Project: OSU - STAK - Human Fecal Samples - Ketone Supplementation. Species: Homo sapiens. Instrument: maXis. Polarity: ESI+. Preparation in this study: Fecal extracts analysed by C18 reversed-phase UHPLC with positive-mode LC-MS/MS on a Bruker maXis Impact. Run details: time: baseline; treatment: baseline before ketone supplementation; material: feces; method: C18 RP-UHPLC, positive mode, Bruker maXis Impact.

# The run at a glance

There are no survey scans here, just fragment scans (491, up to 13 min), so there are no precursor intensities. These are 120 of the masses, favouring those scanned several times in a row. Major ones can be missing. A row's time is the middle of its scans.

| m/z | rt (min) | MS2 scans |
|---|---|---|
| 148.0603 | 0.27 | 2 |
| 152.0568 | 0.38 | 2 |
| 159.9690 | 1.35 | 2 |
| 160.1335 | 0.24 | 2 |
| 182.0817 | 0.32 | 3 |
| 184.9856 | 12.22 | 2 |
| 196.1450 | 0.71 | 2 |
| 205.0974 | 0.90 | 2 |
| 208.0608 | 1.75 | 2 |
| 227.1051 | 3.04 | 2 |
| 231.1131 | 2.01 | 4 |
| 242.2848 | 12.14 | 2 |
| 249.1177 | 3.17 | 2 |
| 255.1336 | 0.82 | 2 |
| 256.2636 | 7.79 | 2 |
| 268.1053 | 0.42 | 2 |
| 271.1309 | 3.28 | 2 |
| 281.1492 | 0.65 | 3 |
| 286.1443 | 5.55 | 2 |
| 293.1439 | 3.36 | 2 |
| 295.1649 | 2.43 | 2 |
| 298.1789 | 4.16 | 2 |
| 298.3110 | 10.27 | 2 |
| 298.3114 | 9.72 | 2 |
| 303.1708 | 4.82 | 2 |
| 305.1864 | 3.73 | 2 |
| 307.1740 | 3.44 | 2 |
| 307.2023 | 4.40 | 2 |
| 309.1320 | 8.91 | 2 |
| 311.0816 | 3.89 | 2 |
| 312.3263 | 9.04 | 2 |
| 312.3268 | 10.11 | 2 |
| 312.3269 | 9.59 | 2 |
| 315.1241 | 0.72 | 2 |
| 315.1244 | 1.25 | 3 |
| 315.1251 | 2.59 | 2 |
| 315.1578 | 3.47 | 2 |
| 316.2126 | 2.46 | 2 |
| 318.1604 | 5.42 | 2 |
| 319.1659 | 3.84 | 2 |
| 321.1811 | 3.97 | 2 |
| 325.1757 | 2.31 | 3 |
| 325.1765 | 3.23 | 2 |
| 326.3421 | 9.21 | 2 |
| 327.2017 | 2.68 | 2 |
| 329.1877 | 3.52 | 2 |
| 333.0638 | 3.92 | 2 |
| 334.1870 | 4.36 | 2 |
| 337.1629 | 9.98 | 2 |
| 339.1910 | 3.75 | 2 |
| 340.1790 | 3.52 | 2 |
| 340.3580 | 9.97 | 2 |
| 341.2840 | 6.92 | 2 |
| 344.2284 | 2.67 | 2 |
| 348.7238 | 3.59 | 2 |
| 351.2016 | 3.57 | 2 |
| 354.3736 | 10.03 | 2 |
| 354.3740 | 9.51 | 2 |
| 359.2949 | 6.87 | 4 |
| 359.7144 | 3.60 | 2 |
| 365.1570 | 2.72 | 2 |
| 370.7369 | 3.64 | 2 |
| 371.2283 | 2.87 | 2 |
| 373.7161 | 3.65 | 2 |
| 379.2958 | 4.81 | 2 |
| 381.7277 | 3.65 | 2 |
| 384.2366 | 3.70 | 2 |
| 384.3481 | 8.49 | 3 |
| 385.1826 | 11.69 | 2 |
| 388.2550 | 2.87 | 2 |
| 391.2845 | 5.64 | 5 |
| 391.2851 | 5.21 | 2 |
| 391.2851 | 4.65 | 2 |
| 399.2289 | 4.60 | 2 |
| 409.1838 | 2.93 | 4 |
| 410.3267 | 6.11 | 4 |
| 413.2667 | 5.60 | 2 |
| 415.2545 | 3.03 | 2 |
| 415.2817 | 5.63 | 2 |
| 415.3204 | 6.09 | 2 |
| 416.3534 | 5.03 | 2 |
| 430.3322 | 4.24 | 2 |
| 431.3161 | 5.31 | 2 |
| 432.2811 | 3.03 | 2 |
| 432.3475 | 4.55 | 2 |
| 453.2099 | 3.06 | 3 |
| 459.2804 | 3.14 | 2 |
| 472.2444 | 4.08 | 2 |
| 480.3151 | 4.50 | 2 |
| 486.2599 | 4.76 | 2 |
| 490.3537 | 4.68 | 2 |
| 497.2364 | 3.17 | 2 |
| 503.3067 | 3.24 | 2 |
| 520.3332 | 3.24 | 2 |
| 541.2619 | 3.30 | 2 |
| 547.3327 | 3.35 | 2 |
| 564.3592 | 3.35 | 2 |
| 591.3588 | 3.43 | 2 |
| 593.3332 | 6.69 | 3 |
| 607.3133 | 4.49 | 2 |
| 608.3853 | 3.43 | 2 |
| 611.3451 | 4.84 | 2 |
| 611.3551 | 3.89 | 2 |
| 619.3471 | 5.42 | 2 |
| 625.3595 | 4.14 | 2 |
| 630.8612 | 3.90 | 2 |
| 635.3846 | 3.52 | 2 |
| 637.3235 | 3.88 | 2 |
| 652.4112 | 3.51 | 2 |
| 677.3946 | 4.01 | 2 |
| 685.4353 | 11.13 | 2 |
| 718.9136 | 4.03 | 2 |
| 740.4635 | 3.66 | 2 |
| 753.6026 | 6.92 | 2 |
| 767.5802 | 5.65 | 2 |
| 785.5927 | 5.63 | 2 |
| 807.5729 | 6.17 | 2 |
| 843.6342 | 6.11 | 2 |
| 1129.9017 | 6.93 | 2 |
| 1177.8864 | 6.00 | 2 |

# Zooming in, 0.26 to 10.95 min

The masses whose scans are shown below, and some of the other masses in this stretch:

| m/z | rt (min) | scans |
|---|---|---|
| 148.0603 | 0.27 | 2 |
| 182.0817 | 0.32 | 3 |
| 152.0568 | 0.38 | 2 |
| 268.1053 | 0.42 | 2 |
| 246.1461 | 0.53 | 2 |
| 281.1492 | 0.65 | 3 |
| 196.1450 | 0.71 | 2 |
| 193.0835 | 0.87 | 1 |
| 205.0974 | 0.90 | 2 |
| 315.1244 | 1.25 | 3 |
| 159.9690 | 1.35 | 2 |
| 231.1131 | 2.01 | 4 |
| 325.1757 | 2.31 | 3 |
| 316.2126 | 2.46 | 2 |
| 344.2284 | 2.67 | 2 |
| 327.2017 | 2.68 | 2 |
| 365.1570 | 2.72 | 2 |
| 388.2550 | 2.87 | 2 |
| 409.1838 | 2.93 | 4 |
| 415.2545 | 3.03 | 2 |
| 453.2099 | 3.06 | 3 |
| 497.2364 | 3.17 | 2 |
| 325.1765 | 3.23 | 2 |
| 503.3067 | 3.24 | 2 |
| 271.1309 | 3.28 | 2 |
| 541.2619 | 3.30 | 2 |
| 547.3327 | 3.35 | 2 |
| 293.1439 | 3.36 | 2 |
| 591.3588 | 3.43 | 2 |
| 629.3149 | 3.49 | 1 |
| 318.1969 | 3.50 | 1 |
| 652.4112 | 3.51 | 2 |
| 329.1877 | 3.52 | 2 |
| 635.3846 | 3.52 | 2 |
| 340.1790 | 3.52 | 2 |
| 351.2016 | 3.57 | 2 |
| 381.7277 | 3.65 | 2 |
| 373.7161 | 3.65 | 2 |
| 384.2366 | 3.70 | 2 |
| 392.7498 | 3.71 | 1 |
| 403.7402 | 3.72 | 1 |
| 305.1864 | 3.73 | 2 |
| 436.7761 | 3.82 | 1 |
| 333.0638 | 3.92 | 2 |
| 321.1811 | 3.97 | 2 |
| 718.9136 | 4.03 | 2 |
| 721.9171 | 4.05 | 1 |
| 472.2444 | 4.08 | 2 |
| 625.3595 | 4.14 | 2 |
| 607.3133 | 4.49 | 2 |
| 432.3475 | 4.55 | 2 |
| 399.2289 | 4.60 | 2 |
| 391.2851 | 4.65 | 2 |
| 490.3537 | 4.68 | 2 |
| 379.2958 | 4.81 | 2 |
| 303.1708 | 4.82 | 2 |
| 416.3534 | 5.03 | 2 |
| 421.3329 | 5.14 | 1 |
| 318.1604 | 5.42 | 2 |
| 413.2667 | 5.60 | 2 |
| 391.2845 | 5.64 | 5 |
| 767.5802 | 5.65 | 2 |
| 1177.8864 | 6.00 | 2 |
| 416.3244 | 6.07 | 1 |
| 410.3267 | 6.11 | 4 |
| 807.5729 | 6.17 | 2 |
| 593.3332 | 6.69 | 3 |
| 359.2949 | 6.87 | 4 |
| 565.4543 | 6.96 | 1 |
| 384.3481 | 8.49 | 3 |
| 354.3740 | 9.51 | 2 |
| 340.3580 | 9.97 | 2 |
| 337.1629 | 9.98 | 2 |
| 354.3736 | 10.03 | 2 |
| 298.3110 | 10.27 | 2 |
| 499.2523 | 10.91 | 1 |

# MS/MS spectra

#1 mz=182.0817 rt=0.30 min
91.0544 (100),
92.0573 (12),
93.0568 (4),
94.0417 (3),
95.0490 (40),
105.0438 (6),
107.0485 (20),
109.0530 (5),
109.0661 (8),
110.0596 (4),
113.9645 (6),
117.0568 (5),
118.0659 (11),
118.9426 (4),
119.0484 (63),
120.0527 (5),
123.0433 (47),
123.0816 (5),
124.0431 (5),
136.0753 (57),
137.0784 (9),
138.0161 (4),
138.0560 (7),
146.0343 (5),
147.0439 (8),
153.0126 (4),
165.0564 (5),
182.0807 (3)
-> Tentative: Tyrosine (C9H11NO3, [M+H]+), NC(Cc1ccc(O)cc1)C(=O)O, or a close isomer.
Fragment ions:
m/z 91.0544 C7H7+ (loss of C2H5NO3)
m/z 95.0490 C6H7O+ (loss of C3H5NO2)
m/z 107.0485 C7H7O+ (loss of C2H5NO2)
m/z 118.0659 C8H8N+ (loss of CH2O2 + H2O)
m/z 119.0484 C8H7O+ (loss of CH5NO2)
m/z 123.0433 C7H7O2+ (loss of C2H5NO)
m/z 136.0753 C8H10NO+ (loss of CH2O2)
m/z 147.0439 C9H7O2+ (loss of H2O + NH3)
m/z 182.0807 C9H12NO3+ precursor

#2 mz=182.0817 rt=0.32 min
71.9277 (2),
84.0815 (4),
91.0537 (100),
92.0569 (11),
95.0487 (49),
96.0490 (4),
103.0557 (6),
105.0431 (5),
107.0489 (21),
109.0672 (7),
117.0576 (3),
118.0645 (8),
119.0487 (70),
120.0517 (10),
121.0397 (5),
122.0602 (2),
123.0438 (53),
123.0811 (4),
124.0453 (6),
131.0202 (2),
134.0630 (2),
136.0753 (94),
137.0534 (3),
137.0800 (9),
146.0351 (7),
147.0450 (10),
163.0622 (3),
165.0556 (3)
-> [M+H]+ of Tyrosine (C9H11NO3); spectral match. NC(Cc1ccc(O)cc1)C(=O)O.
Fragment ions:
m/z 91.0537 C7H7+ benzyl/tropylium
m/z 95.0487 C6H7O+ (loss of C3H5NO2)
m/z 107.0489 C7H7O+ hydroxybenzyl
m/z 118.0645 C8H8N+ (loss of CH2O2 + H2O)
m/z 119.0487 C8H7O+ (loss of CH5NO2)
m/z 123.0438 C7H7O2+ (loss of C2H5NO)
m/z 136.0753 C8H10NO+ tyrosine immonium

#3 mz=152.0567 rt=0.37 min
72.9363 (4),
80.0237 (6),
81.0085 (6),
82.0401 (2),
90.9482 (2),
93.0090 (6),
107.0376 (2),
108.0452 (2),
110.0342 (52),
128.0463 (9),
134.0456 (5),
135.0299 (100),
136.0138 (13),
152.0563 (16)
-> Composition C5H6N5O+; not identified further. Confidence 1.00.
Fragment ions:
m/z 80.0237 C3H2N3+ (loss of C2H4N2O)
m/z 81.0085 C3HN2O+ (loss of C2H5N3)
m/z 93.0090 C4HN2O+ (loss of CH5N3)
m/z 110.0342 C4H4N3O+ (loss of CH2N2)
m/z 134.0456 C5H4N5+ (loss of H2O)
m/z 135.0299 C5H3N4O+ (loss of NH3)
m/z 152.0563 C5H6N5O+ precursor

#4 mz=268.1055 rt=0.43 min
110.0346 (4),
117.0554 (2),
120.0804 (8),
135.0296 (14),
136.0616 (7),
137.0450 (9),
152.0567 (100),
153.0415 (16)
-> Likely formula C10H13N5O4 ([M+H]+, ion C10H14N5O4+). Confidence 0.98.
Fragment ions:
m/z 110.0346 C4H4N3O+
m/z 120.0804 C8H10N+
m/z 135.0296 C5H3N4O+
m/z 136.0616 C5H6N5+
m/z 137.0450 C5H5N4O+
m/z 152.0567 C5H6N5O+
m/z 153.0415 C7H7NO3+•

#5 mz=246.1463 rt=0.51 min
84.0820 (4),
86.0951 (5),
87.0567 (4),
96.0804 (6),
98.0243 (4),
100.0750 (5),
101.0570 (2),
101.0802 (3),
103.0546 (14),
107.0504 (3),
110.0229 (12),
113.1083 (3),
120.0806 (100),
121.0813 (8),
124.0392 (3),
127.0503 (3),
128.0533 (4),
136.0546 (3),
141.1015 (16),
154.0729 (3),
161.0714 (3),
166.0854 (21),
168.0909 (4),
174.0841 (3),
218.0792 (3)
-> Likely formula C10H19N3O4 ([M+H]+, ion C10H20N3O4+). Confidence 0.91. Likely class: Carboxylic acids and derivatives.
Fragment ions:
m/z 96.0804 C6H10N+
m/z 98.0243 C4H4NO2+
m/z 100.0750 C5H10NO+
m/z 103.0546 C8H7+
m/z 110.0229 C5H4NO2+
m/z 120.0806 C8H10N+
m/z 141.1015 C7H13N2O+
m/z 166.0854 C9H12NO2+
Chance of each structure for C10H19N3O4 [M+H]+:
Asn-Leu, CC(C)CC(NC(=O)C(N)CC(N)=O)C(=O)O, p=27%
none of these, p=73%

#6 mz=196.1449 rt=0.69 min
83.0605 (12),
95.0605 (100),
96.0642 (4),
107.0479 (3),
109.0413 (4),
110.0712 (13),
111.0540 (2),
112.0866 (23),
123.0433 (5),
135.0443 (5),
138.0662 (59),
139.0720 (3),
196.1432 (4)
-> Likely formula C10H17N3O ([M+H]+, ion C10H18N3O+). Confidence 0.89.
Fragment ions:
m/z 83.0605 C4H7N2+
m/z 95.0605 C5H7N2+
m/z 110.0712 C5H8N3+ (loss of C5H10O)
m/z 112.0866 C5H10N3+ (loss of C5H8O)
m/z 138.0662 C6H8N3O+ (loss of C4H10)
m/z 196.1432 C10H18N3O+ precursor

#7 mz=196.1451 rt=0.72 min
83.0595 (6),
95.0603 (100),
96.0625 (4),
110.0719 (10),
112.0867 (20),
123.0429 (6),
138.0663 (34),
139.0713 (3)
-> Likely formula C10H17N3O ([M+H]+, ion C10H18N3O+). Confidence 0.89.
Fragment ions:
m/z 83.0595 C4H7N2+
m/z 95.0603 C5H7N2+
m/z 110.0719 C5H8N3+ (loss of C5H10O)
m/z 112.0867 C5H10N3+ (loss of C5H8O)
m/z 138.0663 C6H8N3O+ (loss of C4H10)

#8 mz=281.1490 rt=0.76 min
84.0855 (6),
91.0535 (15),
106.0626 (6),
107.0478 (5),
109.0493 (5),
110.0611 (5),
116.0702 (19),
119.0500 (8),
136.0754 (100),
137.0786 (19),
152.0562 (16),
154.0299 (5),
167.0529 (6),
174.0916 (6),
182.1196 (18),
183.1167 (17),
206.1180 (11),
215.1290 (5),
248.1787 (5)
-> Likely formula C14H20N2O4 ([M+H]+, ion C14H21N2O4+). Confidence 0.93. Likely class: Carboxylic acids and derivatives.
Fragment ions:
m/z 91.0535 C7H7+
m/z 109.0493 C3H9O4+
m/z 116.0702 C5H10NO2+
m/z 136.0754 C8H10NO+
m/z 174.0916 C11H12NO+
m/z 206.1180 C12H16NO2+ (loss of C2H5NO2)
Chance of each structure for C14H20N2O4 [M+H]+:
Tyrosyl-Valine, CC(C)C(NC(=O)C(N)Cc1ccc(O)cc1)C(=O)O, p=9%
CCCC(NC(=O)C(N)Cc1ccc(O)cc1)C(=O)O (in silico), p=6%
none of these, p=85%

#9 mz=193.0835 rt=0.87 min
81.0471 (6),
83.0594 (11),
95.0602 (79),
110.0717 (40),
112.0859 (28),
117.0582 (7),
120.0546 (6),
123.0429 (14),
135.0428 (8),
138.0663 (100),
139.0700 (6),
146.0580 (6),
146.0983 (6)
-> Formula candidates: C7H9N6O+ 0.60. If right, neutral C7H8N6O, [M+H]+. Under C7H9N6O+: assigned ions: 138.0663 C6H8N3O+, 120.0546 C6H6N3+, 110.0717 C5H8N3+, 95.0602 C5H7N2+, 83.0594 C4H7N2+.

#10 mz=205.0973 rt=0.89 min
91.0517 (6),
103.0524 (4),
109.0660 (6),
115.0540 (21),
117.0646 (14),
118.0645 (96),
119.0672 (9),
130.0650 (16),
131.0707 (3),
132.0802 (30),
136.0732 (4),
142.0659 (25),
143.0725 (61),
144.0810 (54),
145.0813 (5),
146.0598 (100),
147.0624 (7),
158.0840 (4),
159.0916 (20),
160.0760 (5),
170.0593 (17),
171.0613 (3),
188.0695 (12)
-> Tryptophan, C11H12N2O2, [M+H]+, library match (level 2). SMILES NC(Cc1c[nH]c2ccccc12)C(=O)O. Class: Organoheterocyclic compounds > Indoles and derivatives.
Fragment ions:
m/z 115.0540 C9H7+ (loss of C2H6N2O2)
m/z 118.0645 C8H8N+ (loss of C3H5NO2)
m/z 130.0650 C9H8N+ indolylmethyl (quinolinium)
m/z 132.0802 C9H10N+ (loss of C2H3NO2)
m/z 142.0659 C10H8N+ (loss of CH5NO2)
m/z 143.0725 C10H9N+•
m/z 144.0810 C10H10N+ (loss of CH3NO2)
m/z 146.0598 C9H8NO+ (loss of C2H5NO)
m/z 159.0916 C10H11N2+ tryptophan immonium
m/z 170.0593 C11H8NO+ (loss of H2O + NH3)
m/z 188.0695 C11H10NO2+ (loss of NH3)

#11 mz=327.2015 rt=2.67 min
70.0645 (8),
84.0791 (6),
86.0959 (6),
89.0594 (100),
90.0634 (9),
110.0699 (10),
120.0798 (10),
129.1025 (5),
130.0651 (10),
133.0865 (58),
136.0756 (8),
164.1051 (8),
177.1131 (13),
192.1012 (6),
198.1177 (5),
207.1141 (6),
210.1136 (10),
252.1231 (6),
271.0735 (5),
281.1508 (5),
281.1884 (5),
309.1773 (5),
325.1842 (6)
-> Tentatively heptaethylene glycol, OCCOCCOCCOCCOCCOCCOCCO (C14H30O8, [M+H]+). Another ion of the same compound would help confirm this. Confidence 0.56.
Fragment ions:
m/z 89.0594 C4H9O2+
m/z 133.0865 C6H13O3+

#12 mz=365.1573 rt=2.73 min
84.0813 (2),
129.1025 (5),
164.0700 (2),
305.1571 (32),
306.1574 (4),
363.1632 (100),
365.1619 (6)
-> Elutes with scan 11, and the two masses fit one molecule, C14H30O8, as [M+H]+ there and [M+K]+ here. That would make the ion C14H30KO8+.

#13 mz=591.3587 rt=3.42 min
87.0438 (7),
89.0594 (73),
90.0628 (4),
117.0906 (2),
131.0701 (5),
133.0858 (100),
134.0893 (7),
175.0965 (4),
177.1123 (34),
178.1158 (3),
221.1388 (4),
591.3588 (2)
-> Neutral formula C26H54O14 ([M+H]+); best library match HO-PEG13-OH, SMILES OCCOCCOCCOCCOCCOCCOCCOCCOCCOCCOCCOCCOCCO. No standard was run, so an isomer is possible.
Fragment ions:
m/z 87.0438 C4H7O2+
m/z 89.0594 C4H9O2+
m/z 117.0906 C6H13O2+
m/z 131.0701 C6H11O3+
m/z 133.0858 C6H13O3+
m/z 175.0965 C8H15O4+
m/z 177.1123 C8H17O4+
m/z 221.1388 C10H21O5+
m/z 591.3588 C26H55O14+ precursor

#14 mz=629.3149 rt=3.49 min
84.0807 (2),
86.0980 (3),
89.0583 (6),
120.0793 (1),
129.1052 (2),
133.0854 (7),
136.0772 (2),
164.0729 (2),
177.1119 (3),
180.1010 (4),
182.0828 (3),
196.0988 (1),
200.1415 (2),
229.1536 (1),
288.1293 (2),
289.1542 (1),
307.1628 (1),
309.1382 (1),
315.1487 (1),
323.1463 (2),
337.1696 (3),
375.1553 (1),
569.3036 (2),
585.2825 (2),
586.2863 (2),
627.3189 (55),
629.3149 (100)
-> Comes out with scan 13, and the two masses fit one molecule, C26H54O14, as [M+H]+ there and [M+K]+ here. The ion is then C26H54KO14+.

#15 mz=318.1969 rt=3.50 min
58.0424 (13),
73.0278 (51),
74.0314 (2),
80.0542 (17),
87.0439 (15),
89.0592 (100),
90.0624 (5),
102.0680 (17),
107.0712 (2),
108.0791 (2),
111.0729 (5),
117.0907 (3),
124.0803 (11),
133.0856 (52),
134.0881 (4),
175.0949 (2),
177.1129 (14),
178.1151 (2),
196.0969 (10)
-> Fragments with one fitting formula: 89.0592 C4H9O2+, 87.0439 C4H7O2+, 73.0278 C3H5O2+.

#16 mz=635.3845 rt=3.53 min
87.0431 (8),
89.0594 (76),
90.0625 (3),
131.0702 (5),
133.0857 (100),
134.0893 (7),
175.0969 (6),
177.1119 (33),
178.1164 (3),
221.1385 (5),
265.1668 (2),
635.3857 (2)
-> Likely HO-PEG14-OH, OCCOCCOCCOCCOCCOCCOCCOCCOCCOCCOCCOCCOCCOCCO (C28H58O15, [M+H]+). Confidence 0.82. Likely class: Organooxygen compounds.
Fragment ions:
m/z 87.0431 C4H7O2+
m/z 89.0594 C4H9O2+
m/z 131.0702 C6H11O3+
m/z 133.0857 C6H13O3+
m/z 175.0969 C8H15O4+
m/z 177.1119 C8H17O4+
m/z 221.1385 C10H21O5+
m/z 635.3857 C28H59O15+ precursor
Chance of each structure for C28H58O15 [M+H]+:
HO-PEG14-OH, OCCOCCOCCOCCOCCOCCOCCOCCOCCOCCOCCOCCOCCOCCO, p=82%
none of these, p=18%

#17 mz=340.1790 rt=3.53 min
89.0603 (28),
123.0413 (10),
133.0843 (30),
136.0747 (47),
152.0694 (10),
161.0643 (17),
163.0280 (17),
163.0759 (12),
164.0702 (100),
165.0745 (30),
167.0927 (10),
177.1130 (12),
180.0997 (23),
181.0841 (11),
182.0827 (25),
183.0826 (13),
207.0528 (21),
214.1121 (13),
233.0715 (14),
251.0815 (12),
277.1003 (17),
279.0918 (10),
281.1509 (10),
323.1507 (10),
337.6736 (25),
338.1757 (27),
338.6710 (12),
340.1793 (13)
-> Fragments with one fitting formula: 89.0603 C4H9O2+.

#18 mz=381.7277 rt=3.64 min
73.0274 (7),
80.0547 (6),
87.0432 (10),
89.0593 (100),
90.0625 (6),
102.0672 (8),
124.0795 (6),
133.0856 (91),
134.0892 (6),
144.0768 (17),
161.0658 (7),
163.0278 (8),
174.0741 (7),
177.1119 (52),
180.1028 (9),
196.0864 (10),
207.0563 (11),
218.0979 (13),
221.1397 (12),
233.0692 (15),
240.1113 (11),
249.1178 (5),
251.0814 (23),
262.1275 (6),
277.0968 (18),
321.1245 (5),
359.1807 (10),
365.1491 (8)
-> Fragments with one fitting formula: 133.0856 C6H13O3+, 89.0593 C4H9O2+, 87.0432 C4H7O2+.

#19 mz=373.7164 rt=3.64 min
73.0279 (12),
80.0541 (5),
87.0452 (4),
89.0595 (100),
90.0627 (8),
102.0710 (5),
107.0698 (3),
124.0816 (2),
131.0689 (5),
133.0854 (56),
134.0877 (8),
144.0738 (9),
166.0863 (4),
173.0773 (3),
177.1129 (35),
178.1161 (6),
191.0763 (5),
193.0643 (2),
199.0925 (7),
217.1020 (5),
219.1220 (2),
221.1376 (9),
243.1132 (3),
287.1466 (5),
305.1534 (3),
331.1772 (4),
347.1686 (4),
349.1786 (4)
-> Fragments with one fitting formula: 89.0595 C4H9O2+, 73.0279 C3H5O2+.

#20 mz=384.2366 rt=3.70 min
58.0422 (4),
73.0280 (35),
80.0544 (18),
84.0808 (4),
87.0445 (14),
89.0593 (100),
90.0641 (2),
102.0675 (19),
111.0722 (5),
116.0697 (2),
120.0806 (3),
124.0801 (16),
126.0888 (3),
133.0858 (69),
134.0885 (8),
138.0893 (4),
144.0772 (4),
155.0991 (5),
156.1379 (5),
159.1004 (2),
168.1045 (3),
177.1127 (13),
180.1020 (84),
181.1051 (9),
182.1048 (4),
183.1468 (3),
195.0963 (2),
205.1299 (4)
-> Fragments with one fitting formula: 133.0858 C6H13O3+, 89.0593 C4H9O2+, 87.0445 C4H7O2+, 73.0280 C3H5O2+. Formula candidates: C20H34NO6+ 0.15.

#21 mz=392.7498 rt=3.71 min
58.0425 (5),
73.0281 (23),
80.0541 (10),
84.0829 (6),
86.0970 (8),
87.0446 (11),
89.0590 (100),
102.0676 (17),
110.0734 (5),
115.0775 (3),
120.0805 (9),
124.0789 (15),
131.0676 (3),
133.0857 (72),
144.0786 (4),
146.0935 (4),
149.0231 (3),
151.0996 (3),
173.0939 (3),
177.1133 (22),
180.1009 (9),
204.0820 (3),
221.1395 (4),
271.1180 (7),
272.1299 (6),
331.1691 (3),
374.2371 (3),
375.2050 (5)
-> Fragments with one fitting formula: 133.0857 C6H13O3+, 120.0805 C8H10N+, 89.0590 C4H9O2+, 87.0446 C4H7O2+, 86.0970 C5H12N+, 73.0281 C3H5O2+.

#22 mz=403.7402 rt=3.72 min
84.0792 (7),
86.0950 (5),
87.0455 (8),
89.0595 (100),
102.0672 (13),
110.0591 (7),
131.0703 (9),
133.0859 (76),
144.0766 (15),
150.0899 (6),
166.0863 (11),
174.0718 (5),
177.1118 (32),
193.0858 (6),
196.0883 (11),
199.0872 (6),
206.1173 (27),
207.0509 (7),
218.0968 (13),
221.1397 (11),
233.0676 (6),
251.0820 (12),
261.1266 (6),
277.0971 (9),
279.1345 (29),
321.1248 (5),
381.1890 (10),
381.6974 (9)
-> Fragments with one fitting formula: 144.0766 C5H10N3O2+, 133.0859 C6H13O3+, 131.0703 C6H11O3+, 89.0595 C4H9O2+.

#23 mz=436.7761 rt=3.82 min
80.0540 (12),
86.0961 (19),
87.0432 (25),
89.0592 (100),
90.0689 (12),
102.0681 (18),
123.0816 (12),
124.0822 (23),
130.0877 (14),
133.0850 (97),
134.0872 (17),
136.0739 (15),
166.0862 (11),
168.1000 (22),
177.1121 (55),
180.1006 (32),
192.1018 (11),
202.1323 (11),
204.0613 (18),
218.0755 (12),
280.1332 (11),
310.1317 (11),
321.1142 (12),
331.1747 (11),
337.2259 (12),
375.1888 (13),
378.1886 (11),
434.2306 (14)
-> Fragments with one fitting formula: 89.0592 C4H9O2+, 87.0432 C4H7O2+, 86.0961 C5H12N+.

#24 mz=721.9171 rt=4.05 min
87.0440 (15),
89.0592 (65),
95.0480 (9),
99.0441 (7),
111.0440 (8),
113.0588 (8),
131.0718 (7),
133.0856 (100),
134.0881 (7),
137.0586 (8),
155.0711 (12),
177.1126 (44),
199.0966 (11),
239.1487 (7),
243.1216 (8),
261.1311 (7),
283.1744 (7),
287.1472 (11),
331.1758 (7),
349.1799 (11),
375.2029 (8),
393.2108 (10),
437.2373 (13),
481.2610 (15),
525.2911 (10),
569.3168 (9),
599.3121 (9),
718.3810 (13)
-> Fragments with one fitting formula: 133.0856 C6H13O3+, 111.0440 C6H7O2+, 99.0441 C5H7O2+, 89.0592 C4H9O2+, 87.0440 C4H7O2+.

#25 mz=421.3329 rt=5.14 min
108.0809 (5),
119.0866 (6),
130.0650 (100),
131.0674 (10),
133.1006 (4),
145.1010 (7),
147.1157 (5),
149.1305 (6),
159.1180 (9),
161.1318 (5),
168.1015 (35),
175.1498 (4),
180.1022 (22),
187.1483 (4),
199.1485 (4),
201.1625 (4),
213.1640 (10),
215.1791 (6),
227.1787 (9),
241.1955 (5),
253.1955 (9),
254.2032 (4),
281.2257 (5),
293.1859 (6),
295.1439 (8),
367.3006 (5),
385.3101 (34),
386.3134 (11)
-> Best ion formula, uncertain: C26H45O4+. Another ion of the same compound would help confirm this. Much of the strong signal is not assigned to this ion.

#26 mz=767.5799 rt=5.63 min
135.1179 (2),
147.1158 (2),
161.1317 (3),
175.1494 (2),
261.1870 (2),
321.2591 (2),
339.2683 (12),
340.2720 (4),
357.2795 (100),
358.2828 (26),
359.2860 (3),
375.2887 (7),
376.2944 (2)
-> Likely formula C48H78O7 ([M+H]+, ion C48H79O7+). Confidence 0.91. Likely class: Steroids and steroid derivatives.
Fragment ions:
m/z 339.2683 C24H35O+
m/z 357.2795 C24H37O2+
m/z 375.2887 C24H39O3+
Chance of each structure for C48H78O7 [M+H]+:
CC(CCC(=O)OC1CCC2(C)C(C1)CC(O)C1C2CCC2(C)C(C(C)CCC(=O)O)CCC12)C1CCC2C3C(O)CC4CC(O)CCC4(C)C3CCC12C, p=12%
CC(CCC(=O)OC1CCC2(C)C(CCC3C2CC(O)C2(C)C(C(C)CCC(=O)O)CCC32)C1)C1CCC2C3CCC4CC(O)CCC4(C)C3CC(O)C12C, p=8%
CC(CCC(=O)O)C1CCC2C3C(O)CC4CC(OC(=O)CCC(C)C5CCC6C7CCC8CC(O)CCC8(C)C7CC(O)C56C)CCC4(C)C3CCC12C, p=3%
CC(CCC(=O)OC1CCC2(C)C(C1)CC(O)C1C2CCC2(C)C(C(C)CCC(=O)O)CCC12)C1CCC2C3CC(O)C4CC(O)CCC4(C)C3CCC12C, p=3%
CC(CCC(=O)OC1CC2CC(O)CCC2(C)C2CCC3(C)C(C(C)CCC(=O)O)CCC3C12)C1CCC2C3C(O)CC4CC(O)CCC4(C)C3CCC12C, p=3%
none of these, p=71%

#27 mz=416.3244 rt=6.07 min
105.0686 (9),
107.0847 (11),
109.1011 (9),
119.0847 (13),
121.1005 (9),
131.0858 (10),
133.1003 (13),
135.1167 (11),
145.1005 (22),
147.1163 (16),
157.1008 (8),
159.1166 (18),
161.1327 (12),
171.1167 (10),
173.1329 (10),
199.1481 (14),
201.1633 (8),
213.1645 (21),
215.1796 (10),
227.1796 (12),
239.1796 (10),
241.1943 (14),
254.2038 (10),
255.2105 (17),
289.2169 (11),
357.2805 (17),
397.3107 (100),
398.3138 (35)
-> Composition C27H43O3+; not identified further. Confidence 0.94. Likely class: Steroids and steroid derivatives. The selected precursor is its M+1 isotope peak.

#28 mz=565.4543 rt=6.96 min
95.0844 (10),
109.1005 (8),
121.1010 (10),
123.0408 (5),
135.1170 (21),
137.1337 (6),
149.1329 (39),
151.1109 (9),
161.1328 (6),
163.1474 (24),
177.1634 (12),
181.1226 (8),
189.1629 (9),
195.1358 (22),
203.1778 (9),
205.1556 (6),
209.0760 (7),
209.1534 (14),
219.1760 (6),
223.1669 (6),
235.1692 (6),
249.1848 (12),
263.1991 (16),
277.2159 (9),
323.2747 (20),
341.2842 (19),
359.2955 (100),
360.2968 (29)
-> Fragments with one fitting formula: 163.1474 C12H19+, 161.1328 C12H17+, 149.1329 C11H17+, 135.1170 C10H15+, 121.1010 C9H13+, 109.1005 C8H13+.

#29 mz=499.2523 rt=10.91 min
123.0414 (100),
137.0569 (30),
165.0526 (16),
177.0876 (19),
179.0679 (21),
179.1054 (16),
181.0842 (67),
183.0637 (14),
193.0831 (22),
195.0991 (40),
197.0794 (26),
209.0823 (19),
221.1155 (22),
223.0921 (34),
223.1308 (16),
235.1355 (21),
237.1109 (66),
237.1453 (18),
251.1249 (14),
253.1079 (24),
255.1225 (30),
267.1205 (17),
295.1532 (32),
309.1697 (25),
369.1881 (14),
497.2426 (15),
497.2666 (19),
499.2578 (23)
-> Not annotated.

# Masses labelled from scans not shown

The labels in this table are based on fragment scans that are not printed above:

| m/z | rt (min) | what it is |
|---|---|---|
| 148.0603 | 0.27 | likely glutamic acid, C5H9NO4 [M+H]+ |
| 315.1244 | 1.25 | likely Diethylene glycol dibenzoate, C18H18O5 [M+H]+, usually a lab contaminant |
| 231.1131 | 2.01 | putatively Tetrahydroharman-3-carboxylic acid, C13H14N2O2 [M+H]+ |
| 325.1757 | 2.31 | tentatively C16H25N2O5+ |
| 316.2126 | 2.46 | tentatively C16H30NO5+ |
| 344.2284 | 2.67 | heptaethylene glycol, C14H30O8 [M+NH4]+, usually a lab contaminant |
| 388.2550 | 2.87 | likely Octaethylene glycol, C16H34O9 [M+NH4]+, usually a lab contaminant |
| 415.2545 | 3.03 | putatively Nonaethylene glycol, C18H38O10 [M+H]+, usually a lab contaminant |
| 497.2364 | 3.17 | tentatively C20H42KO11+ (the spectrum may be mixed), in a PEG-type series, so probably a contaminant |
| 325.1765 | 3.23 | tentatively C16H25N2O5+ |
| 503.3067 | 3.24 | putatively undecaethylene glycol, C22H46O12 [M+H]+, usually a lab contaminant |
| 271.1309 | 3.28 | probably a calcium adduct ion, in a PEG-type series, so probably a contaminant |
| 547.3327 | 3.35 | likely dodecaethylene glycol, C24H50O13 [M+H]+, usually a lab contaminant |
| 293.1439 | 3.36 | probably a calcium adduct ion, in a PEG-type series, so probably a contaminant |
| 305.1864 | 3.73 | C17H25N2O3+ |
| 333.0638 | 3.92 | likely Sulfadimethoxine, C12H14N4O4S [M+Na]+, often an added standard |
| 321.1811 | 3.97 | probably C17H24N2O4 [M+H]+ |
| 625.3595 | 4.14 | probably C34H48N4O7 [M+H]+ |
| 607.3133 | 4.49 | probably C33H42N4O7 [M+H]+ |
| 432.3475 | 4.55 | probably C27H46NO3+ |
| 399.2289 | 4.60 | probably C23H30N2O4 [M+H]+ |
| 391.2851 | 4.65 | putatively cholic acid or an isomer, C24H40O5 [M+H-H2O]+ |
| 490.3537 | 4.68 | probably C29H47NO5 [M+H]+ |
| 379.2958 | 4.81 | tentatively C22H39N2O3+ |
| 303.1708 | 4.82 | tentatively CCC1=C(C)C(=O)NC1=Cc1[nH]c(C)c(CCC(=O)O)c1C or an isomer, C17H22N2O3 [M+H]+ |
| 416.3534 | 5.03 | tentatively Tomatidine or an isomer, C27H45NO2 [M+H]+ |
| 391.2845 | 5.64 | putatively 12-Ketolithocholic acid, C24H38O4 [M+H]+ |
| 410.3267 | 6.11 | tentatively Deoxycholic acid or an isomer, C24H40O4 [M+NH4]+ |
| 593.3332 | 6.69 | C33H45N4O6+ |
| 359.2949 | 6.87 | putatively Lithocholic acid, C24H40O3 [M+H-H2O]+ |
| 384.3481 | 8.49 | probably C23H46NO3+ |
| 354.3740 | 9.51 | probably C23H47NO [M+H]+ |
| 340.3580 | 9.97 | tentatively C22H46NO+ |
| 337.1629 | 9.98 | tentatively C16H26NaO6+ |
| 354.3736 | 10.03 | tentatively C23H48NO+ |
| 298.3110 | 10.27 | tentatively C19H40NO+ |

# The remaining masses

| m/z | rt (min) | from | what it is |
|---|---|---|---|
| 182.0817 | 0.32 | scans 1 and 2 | putatively Tyrosine, C9H11NO3 [M+H]+ |
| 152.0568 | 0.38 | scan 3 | C5H6N5O+ |
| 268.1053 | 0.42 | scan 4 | probably C10H13N5O4 [M+H]+ |
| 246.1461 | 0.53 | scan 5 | probably C10H19N3O4 [M+H]+ |
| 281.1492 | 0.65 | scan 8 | probably C14H20N2O4 [M+H]+ |
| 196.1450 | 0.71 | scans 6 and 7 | probably C10H17N3O [M+H]+ |
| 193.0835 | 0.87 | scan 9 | unassigned |
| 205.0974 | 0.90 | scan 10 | putatively Tryptophan, C11H12N2O2 [M+H]+ |
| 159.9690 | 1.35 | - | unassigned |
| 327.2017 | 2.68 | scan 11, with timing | probably [M+H]+ of the molecule that gives 344.2284 (heptaethylene glycol), usually a lab contaminant |
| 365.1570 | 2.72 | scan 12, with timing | probably [M+K]+ of the molecule that gives 344.2284 (heptaethylene glycol), usually a lab contaminant |
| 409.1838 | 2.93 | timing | probably [M+K]+ of the molecule that gives 388.2550 (likely Octaethylene glycol), usually a lab contaminant |
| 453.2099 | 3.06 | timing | probably [M+K]+ of the molecule that gives 415.2545 (putatively Nonaethylene glycol), usually a lab contaminant |
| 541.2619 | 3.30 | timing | probably [M+K]+ of the molecule that gives 503.3067 (putatively undecaethylene glycol), usually a lab contaminant |
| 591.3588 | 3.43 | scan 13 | putatively HO-PEG13-OH, C26H54O14 [M+H]+, usually a lab contaminant |
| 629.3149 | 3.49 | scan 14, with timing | probably [M+K]+ of the molecule that gives 591.3588 (putatively HO-PEG13-OH), usually a lab contaminant |
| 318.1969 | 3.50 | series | probably an ethoxylated polymer, in a series with steps of C2H4O |
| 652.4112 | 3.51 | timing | probably [M+NH4]+ of the molecule that gives 635.3846 (likely HO-PEG14-OH), usually a lab contaminant |
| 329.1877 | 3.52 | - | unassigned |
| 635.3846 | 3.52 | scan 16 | likely HO-PEG14-OH, C28H58O15 [M+H]+, usually a lab contaminant |
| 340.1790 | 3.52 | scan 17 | unassigned |
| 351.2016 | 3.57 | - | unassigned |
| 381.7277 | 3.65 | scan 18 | unassigned |
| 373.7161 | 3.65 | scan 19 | unassigned |
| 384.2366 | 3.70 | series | probably an ethoxylated polymer, in a series with steps of C2H4O |
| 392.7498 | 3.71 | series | probably an ethoxylated polymer, in a series with steps of C2H4O |
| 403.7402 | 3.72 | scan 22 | unassigned |
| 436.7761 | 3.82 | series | probably an ethoxylated polymer, in a series with steps of C2H4O |
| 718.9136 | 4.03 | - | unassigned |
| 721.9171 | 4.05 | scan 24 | unassigned |
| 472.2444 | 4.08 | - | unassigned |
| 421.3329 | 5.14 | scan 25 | tentatively C26H45O4+ (the spectrum may be mixed) |
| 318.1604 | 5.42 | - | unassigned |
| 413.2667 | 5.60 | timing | probably [M+Na]+ of the molecule that gives 391.2845 (putatively 12-Ketolithocholic acid) |
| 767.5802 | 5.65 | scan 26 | probably C48H78O7 [M+H]+ |
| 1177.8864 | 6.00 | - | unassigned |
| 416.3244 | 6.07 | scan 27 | perhaps an isotope peak of C27H43O3+ |
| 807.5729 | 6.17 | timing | probably [2M+Na]+ of the molecule that gives 410.3267 (tentatively Deoxycholic acid or an isomer) |
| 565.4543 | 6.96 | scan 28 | unassigned |
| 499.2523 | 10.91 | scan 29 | unassigned |

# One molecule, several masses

- At 2.67 min, 3 masses probably come from one molecule, heptaethylene glycol (C14H30O8), usually a lab contaminant: 344.2284 [M+NH4]+, 327.2017 [M+H]+ and 365.1570 [M+K]+.
- At 2.87 min, 2 masses probably come from one molecule, likely Octaethylene glycol (C16H34O9), usually a lab contaminant: 388.2550 [M+NH4]+ and 409.1838 [M+K]+.
- At 3.03 min, 2 masses probably come from one molecule, putatively Nonaethylene glycol (C18H38O10), usually a lab contaminant: 415.2545 [M+H]+ and 453.2099 [M+K]+.
- At 3.24 min, 2 masses probably come from one molecule, putatively undecaethylene glycol (C22H46O12), usually a lab contaminant: 503.3067 [M+H]+ and 541.2619 [M+K]+.
- At 3.43 min, 2 masses probably come from one molecule, putatively HO-PEG13-OH (C26H54O14), usually a lab contaminant: 591.3588 [M+H]+ and 629.3149 [M+K]+.
- At 3.52 min, 2 masses probably come from one molecule, likely HO-PEG14-OH (C28H58O15), usually a lab contaminant: 635.3846 [M+H]+ and 652.4112 [M+NH4]+.
- At 5.64 min, 2 masses probably come from one molecule, putatively 12-Ketolithocholic acid (C24H38O4): 391.2845 [M+H]+ and 413.2667 [M+Na]+.
- At 6.11 min, 2 masses probably come from one molecule, tentatively Deoxycholic acid or an isomer (C24H40O4): 410.3267 [M+NH4]+ and 807.5729 [2M+Na]+.